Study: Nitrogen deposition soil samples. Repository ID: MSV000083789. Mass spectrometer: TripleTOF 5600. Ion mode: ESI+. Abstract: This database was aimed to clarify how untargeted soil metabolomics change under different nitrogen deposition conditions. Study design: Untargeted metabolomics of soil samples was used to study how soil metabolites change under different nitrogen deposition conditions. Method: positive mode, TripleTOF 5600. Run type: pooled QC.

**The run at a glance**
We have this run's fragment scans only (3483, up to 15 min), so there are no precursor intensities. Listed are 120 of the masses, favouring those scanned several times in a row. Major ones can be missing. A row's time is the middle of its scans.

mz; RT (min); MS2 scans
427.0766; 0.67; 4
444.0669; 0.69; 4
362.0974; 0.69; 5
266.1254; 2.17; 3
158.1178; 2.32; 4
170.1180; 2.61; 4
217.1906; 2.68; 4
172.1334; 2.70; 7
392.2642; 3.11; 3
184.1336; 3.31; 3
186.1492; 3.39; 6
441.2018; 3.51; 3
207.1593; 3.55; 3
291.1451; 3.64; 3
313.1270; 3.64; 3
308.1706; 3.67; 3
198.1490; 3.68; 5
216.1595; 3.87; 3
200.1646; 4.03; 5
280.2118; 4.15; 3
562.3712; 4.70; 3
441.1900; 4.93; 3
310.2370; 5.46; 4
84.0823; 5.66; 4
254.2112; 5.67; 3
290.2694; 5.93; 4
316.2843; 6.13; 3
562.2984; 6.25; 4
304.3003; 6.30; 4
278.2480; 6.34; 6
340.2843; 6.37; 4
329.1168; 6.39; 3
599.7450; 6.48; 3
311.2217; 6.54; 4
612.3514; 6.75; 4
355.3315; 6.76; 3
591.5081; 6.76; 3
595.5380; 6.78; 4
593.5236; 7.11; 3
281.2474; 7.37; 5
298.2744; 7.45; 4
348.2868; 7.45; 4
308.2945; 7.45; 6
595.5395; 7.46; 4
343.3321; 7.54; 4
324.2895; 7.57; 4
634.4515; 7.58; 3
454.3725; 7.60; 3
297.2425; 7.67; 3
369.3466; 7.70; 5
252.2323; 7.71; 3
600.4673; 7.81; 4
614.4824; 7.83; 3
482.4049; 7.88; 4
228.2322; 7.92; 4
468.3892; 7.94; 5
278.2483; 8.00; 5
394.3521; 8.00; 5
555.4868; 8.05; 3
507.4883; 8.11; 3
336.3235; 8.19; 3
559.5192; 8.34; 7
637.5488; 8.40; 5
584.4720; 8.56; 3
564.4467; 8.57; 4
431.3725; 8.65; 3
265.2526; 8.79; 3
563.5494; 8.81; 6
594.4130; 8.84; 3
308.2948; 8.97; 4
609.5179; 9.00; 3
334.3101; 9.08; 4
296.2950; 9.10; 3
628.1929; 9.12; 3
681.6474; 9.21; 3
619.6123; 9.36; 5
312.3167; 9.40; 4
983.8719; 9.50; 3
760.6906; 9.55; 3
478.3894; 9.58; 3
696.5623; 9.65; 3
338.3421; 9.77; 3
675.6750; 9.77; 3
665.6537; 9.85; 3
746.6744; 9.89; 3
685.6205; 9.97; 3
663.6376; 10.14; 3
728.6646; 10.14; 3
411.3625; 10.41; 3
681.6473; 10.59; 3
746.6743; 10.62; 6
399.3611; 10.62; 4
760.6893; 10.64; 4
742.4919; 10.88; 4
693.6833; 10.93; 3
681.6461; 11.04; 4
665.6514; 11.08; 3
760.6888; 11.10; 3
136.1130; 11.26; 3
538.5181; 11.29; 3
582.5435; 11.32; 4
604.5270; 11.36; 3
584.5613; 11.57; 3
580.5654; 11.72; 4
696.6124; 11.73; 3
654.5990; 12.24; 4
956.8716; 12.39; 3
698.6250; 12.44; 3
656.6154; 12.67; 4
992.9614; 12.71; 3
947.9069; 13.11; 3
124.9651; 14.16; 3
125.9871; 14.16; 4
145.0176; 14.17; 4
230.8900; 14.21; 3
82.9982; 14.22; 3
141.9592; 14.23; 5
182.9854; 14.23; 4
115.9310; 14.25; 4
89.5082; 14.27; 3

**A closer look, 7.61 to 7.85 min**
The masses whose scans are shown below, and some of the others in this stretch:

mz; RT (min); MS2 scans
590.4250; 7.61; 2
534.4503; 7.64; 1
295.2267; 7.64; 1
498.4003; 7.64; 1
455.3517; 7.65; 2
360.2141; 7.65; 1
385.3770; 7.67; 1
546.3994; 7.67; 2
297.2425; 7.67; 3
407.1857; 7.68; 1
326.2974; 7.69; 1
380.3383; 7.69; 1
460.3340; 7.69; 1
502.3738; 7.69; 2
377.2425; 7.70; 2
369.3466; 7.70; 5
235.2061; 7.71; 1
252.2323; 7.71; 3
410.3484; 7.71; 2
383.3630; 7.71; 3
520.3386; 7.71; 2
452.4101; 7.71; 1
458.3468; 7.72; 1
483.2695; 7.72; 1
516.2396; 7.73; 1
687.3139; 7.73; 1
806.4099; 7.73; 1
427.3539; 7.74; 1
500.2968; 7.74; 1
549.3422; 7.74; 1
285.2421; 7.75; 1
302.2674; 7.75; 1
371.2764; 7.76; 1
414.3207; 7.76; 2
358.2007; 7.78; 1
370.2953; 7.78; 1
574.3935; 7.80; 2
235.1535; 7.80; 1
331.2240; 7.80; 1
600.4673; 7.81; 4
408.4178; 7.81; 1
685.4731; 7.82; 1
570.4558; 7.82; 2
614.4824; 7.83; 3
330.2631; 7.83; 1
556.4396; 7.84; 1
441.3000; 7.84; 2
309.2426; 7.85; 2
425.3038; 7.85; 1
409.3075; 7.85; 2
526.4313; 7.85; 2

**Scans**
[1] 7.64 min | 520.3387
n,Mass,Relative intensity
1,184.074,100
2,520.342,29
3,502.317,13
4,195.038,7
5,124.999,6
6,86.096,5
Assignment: Tentatively the lipid LPC 18:2 (C26H50NO7P, [M+H]+). Estimated probability 0.64.
Fragment ions: 86.096 C5H12N+; 124.999 C2H6O4P+; 184.074 C5H15NO4P+; 520.342 precursor

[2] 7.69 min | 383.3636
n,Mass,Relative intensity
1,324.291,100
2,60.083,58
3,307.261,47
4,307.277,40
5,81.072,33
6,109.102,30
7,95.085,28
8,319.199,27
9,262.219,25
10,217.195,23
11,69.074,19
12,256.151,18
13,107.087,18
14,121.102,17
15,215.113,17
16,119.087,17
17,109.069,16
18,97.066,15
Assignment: Best ion formula, uncertain: C23H47N2O2+. This ion alone may not settle the call.

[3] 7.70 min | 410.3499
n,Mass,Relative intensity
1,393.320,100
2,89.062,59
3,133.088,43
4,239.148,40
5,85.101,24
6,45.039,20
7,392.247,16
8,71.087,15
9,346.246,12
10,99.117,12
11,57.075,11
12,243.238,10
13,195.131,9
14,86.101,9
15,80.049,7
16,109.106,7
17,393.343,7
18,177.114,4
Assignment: Likely formula C21H44O6 ([M+NH4]+, ion C21H48NO6+). Estimated probability 0.92. Class: Organooxygen compounds. This scan alone may not settle the call.
Ranked candidates for C21H44O6 [M+NH4]+: 0.42 2-[2-[2-[2-(2-undecoxyethoxy)ethoxy]ethoxy]ethoxy]ethanol, CCCCCCCCCCCOCCOCCOCCOCCOCCO; 0.03 CCCCCCCC(C)CCOCCOCCOCCOCCOCCO; 0.03 CC(C)CCCCCCCCOCCOCCOCCOCCOCCO; 0.52 not listed
Fragment ions: 71.087 C5H11+; 85.101 C6H13+; 99.117 C7H15+; 239.148 C10H23O6+ loss of C11H25N; 393.320 C21H45O6+ loss of NH3

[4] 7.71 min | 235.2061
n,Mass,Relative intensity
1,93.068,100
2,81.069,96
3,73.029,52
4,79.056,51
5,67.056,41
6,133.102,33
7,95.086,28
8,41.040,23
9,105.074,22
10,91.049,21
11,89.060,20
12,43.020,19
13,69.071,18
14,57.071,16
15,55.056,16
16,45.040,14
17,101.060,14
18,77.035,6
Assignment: Best ion formula, uncertain: C16H27O+. This scan alone may not settle the call.

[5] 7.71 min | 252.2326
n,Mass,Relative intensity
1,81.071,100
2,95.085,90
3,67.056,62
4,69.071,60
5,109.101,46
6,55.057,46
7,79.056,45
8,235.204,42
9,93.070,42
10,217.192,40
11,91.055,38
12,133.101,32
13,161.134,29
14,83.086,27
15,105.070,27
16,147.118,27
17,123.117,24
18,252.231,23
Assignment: Tentatively the lipid FA 16:2 amide (C16H29NO, [M+H]+). Estimated probability 0.53.
Fragment ions: 67.056 C5H7+ loss of C11H23NO; 69.071 C5H9+ loss of C11H21NO; 79.056 C6H7+ loss of C10H23NO; 81.071 C6H9+ loss of C10H21NO; 83.086 C6H11+ loss of C10H19NO; 91.055 C7H7+; 93.070 C7H9+ loss of C9H21NO; 95.085 C7H11+ loss of C9H19NO; 105.070 C8H9+; 109.101 C8H13+ loss of C8H17NO; 123.117 C9H15+ loss of C7H15NO; 133.101 C10H13+; 235.204 C16H27O+ loss of NH3; 252.231 precursor

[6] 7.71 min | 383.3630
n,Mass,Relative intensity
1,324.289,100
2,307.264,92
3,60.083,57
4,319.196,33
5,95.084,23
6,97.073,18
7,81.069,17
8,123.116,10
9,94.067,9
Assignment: Best ion formula, uncertain: C23H47N2O2+. Some main peaks are unassigned, so the spectrum may be mixed.

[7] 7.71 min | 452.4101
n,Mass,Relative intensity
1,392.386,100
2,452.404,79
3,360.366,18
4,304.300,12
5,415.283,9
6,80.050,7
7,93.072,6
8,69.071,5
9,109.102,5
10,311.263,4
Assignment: Formula candidates: C28H54NO3+, score 0.75. The first would be C28H53NO3 as [M+H]+. If C28H54NO3+: fragments: 392.386 C26H50NO+, 360.366 C25H46N+, 304.300 C21H38N+, 109.102 C8H13+, 93.072 C7H9+, 80.050 C5H6N+, 69.071 C5H9+. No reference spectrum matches.

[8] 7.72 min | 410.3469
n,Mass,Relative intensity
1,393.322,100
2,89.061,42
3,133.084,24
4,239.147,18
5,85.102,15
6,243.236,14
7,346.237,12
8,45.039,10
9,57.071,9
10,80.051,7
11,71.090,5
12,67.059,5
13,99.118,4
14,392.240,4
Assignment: Tentatively 2-[2-[2-[2-(2-undecoxyethoxy)ethoxy]ethoxy]ethoxy]ethanol, CCCCCCCCCCCOCCOCCOCCOCCOCCO or a related isomer (C21H44O6, [M+NH4]+). Estimated probability 0.53. Class: Organooxygen compounds.
Fragment ions: 57.071 C4H9+; 85.102 C6H13+; 99.118 C7H15+; 393.322 C21H45O6+ loss of NH3

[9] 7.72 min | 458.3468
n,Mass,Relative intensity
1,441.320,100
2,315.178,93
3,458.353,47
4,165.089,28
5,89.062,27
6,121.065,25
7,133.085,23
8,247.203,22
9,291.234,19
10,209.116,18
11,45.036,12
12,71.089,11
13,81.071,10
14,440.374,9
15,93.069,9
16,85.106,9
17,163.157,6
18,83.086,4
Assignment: Tentatively CCCCCCC(C)(C)c1ccc(OCCOCCOCCOCCOCCO)cc1 or a related isomer (C25H44O6, [M+NH4]+). Estimated probability 0.52. Class: Benzene and substituted derivatives.
Ranked candidates for C25H44O6 [M+NH4]+: 0.40 CCCCCCC(C)(C)c1ccc(OCCOCCOCCOCCOCCO)cc1; 0.06 CCCCCCCCCc1ccc(OCCOCCOCCOCCOCCO)cc1; 0.04 CCC(C)CCC(CC)c1ccc(OCCOCCOCCOCCOCCO)cc1; 0.04 CCCCCC(C)(CC)c1ccc(OCCOCCOCCOCCOCCO)cc1; 0.46 not listed
Fragment ions: 81.071 C6H9+; 83.086 C6H11+; 93.069 C7H9+; 121.065 C8H9O+; 209.116 C12H17O3+; 315.178 C16H27O6+ loss of C9H21N; 441.320 C25H45O6+ loss of NH3; 458.353 precursor

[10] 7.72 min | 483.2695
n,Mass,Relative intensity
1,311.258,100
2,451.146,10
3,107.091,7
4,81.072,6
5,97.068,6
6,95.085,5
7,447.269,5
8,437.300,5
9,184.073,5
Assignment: Likely formula C22H43O9P ([M+H]+, ion C22H44O9P+). Estimated probability 0.82. Class: Glycerophospholipids.
Fragment ions: 95.085 C7H11+; 311.258 C19H35O3+ loss of C3H9O6P

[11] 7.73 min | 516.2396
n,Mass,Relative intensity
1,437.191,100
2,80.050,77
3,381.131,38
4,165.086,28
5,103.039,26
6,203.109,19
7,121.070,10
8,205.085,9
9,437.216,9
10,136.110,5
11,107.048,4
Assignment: Small ions: 103.039 C4H7O3+, 80.050 C5H6N+. No formula scored well. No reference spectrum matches.

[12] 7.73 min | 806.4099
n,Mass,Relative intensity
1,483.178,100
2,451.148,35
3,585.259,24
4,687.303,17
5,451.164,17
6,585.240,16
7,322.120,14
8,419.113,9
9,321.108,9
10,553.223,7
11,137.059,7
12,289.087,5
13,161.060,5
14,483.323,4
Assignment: Best ion formula, uncertain: C45H60NO12+. Estimated probability 0.53.
Fragment ions: 137.059 C8H9O2+; 161.060 C10H9O2+; 289.087 C19H13O3+; 419.113 C24H19O7+; 451.164 C22H27O10+; 483.178 C30H27O6+; 553.223 C27H37O12+; 585.240 C31H37O11+

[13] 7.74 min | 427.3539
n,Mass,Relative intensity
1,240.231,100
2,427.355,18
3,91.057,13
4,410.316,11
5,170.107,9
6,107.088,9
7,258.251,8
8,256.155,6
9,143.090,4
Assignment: Best ion formula, uncertain: C24H47N2O4+. This scan alone may not settle the call. Estimated probability 0.76.
Fragment ions: 240.231 C15H30NO+ loss of C9H17NO3; 256.155 C13H22NO4+ loss of C11H25N; 427.355 precursor

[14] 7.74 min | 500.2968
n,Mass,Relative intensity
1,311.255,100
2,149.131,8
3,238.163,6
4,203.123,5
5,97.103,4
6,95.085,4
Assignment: Elutes with scan 10, and the two masses fit one molecule, C22H43O9P, as [M+H]+ there and [M+NH4]+ here. So this ion is probably C22H47NO9P+.
Fragment ions: 95.085 C7H11+; 238.163 C10H24NO5+; 311.255 C19H35O3+

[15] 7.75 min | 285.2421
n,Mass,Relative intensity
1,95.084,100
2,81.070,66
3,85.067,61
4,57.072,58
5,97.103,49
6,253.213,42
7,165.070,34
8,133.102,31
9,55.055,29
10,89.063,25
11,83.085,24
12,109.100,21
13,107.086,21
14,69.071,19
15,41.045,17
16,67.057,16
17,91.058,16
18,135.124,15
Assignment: Composition C17H33O3+; not identified further. Estimated probability 0.92.
Fragment ions: 55.055 C4H7+; 69.071 C5H9+; 81.070 C6H9+; 83.085 C6H11+; 95.084 C7H11+ loss of C10H22O3; 97.103 C7H13+ loss of C10H20O3; 107.086 C8H11+; 109.100 C8H13+ loss of C9H20O3; 133.102 C10H13+

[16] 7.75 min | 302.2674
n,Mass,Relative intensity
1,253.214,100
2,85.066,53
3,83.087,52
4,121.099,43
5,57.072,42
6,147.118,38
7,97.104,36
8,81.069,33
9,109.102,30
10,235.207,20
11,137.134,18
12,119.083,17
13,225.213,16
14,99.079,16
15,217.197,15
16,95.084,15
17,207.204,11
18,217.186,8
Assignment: Best ion formula, uncertain: C17H36NO3+. This ion alone may not settle the call. Estimated probability 0.84.
Fragment ions: 57.072 C4H9+; 81.069 C6H9+; 83.087 C6H11+; 85.066 C5H9O+; 109.102 C8H13+; 137.134 C10H17+; 147.118 C11H15+; 217.197 C16H25+; 235.207 C16H27O+

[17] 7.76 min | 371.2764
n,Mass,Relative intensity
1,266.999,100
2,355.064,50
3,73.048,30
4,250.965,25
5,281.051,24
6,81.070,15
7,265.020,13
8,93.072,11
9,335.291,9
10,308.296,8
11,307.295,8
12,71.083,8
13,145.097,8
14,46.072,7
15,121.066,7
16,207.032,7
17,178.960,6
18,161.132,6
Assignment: Likely siloxane background ion. Estimated probability 0.95.

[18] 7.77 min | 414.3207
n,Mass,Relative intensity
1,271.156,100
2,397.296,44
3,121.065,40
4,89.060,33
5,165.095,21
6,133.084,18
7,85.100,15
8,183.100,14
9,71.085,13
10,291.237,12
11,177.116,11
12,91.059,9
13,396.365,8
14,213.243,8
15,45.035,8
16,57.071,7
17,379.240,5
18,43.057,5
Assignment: Likely formula C23H40O5 ([M+NH4]+, ion C23H44NO5+). Estimated probability 0.95.
Fragment ions: 45.035 C2H5O+; 57.071 C4H9+; 71.085 C5H11+; 85.100 C6H13+; 121.065 C8H9O+; 183.100 C10H15O3+; 271.156 C14H23O5+ loss of C9H21N; 397.296 C23H41O5+ loss of NH3

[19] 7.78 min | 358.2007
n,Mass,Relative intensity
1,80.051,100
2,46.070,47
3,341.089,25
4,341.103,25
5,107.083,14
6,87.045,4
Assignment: Best ion formula, uncertain: C21H28NO4+. Some main peaks are unassigned, so the spectrum may be mixed.

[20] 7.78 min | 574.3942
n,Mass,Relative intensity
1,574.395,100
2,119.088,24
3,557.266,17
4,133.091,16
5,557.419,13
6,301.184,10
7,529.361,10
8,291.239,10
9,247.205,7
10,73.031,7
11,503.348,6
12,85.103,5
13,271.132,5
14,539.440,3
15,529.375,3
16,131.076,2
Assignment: Losses from the precursor: CH3NO to 529.375. Small ions: 85.103 C6H13+. No formula scored well. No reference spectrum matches.

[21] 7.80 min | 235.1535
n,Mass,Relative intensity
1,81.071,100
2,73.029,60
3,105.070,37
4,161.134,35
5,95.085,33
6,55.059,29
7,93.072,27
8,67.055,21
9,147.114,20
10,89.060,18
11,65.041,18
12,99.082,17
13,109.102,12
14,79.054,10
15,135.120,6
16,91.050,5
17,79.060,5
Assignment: Formula candidates: C11H23O5+, score 0.71. The first would be C11H22O5 as [M+H]+. If C11H23O5+: assigned ions: 109.102 C8H13+, 105.070 C8H9+, 99.082 C6H11O+, 95.085 C7H11+, 93.072 C7H9+, 89.060 C4H9O2+, 81.071 C6H9+, 79.054 C6H7+, 73.029 C3H5O2+, 67.055 C5H7+. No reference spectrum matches.

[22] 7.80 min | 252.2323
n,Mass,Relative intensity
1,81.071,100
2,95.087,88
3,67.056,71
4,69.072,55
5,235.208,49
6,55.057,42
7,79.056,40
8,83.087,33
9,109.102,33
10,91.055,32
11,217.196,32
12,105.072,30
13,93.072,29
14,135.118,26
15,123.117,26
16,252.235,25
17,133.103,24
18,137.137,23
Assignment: Tentatively the lipid FA 16:2 amide (C16H29NO, [M+H]+). Estimated probability 0.53.
Fragment ions: 67.056 C5H7+ loss of C11H23NO; 81.071 C6H9+ loss of C10H21NO; 83.087 C6H11+ loss of C10H19NO; 91.055 C7H7+; 95.087 C7H11+ loss of C9H19NO; 105.072 C8H9+; 109.102 C8H13+ loss of C8H17NO; 123.117 C9H15+ loss of C7H15NO; 133.103 C10H13+; 135.118 C10H15+ loss of C6H15NO; 217.196 C16H25+ loss of H2O + NH3; 235.208 C16H27O+ loss of NH3; 252.235 precursor

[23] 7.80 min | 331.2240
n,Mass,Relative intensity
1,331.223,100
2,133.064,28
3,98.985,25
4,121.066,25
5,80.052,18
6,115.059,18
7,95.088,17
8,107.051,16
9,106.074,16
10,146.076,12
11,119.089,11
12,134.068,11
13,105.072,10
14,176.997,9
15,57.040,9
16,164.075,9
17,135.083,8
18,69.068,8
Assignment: Composition C19H32NaO3+; not identified further. This ion alone may not settle the call. Estimated probability 0.97.
Fragment ions: 69.068 C5H9+; 105.072 C8H9+; 121.066 C8H9O+; 331.223 precursor

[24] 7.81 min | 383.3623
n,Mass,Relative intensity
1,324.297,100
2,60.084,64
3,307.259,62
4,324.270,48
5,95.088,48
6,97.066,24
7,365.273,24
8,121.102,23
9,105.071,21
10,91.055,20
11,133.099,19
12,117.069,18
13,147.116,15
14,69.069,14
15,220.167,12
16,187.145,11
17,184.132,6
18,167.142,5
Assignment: Best ion formula, uncertain: C23H47N2O2+. This ion alone may not settle the call. Some main peaks are unassigned, so the spectrum may be mixed.

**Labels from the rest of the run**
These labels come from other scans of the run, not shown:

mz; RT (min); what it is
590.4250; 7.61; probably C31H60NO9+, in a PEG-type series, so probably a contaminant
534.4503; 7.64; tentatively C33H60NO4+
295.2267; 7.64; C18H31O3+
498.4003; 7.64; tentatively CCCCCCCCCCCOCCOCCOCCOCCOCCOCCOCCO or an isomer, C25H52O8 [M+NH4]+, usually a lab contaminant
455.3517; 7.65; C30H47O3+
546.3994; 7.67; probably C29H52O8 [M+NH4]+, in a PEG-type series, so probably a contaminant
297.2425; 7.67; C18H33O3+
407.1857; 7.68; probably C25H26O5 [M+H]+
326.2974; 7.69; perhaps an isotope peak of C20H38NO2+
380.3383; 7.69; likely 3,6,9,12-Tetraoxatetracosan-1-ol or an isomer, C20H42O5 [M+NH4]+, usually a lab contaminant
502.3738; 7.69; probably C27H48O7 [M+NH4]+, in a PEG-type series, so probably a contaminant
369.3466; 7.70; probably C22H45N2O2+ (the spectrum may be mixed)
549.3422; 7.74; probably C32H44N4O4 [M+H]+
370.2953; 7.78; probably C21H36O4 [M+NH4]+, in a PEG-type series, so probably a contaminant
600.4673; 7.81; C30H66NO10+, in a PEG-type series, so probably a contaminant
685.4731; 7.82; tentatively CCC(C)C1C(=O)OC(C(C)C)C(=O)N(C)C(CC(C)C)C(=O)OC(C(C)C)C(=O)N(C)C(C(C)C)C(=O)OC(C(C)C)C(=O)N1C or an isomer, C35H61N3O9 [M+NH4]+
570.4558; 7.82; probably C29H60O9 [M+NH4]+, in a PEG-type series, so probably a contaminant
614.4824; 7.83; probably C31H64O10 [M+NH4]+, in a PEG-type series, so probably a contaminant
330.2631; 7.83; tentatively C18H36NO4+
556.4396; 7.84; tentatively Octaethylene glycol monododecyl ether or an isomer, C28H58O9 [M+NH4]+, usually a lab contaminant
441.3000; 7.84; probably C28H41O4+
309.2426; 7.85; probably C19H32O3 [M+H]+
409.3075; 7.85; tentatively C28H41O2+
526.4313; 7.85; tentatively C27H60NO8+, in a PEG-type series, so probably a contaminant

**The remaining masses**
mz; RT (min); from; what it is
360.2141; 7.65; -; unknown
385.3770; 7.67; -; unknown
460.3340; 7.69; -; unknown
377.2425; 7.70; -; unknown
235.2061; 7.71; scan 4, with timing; probably [M+H-NH3]+ of the molecule that gives 252.2323 (tentatively FA 16:2 amide)
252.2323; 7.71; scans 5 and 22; tentatively FA 16:2 amide, C16H29NO [M+H]+
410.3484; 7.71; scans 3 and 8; tentatively 2-[2-[2-[2-(2-undecoxyethoxy)ethoxy]ethoxy]ethoxy]ethanol or an isomer, C21H44O6 [M+NH4]+, usually a lab contaminant
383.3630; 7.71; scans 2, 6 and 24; tentatively C23H47N2O2+
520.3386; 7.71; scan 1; tentatively LPC 18:2, C26H50NO7P [M+H]+
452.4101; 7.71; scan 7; unknown
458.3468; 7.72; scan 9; tentatively CCCCCCC(C)(C)c1ccc(OCCOCCOCCOCCOCCO)cc1 or an isomer, C25H44O6 [M+NH4]+, usually a lab contaminant
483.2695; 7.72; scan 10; probably C22H43O9P [M+H]+
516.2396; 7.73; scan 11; unknown
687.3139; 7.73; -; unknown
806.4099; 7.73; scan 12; tentatively C45H60NO12+
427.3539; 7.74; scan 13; tentatively C24H47N2O4+
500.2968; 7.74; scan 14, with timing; probably [M+NH4]+ of the molecule that gives 483.2695 (C22H43O9P)
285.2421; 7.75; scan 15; C17H33O3+
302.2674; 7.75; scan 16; tentatively C17H36NO3+
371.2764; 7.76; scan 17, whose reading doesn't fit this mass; unknown
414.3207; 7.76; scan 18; probably C23H40O5 [M+NH4]+, in a PEG-type series, so probably a contaminant
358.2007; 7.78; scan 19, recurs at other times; tentatively C21H28NO4+ (the spectrum may be mixed) (perhaps background, or a peak's tail)
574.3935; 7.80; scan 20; unknown
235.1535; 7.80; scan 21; unknown
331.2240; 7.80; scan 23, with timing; probably [M+Na]+ of the molecule that gives 309.2426 (C19H32O3)
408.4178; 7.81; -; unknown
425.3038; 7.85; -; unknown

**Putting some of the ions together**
- At 7.71 min, 2 masses probably come from one molecule, tentatively FA 16:2 amide (C16H29NO): 252.2323 [M+H]+ and 235.2061 [M+H-NH3]+.
- At 7.72 min, 2 masses probably come from one molecule, C22H43O9P: 483.2695 [M+H]+ and 500.2968 [M+NH4]+.
- At 7.85 min, 2 masses probably come from one molecule, C19H32O3: 309.2426 [M+H]+ and 331.2240 [M+Na]+.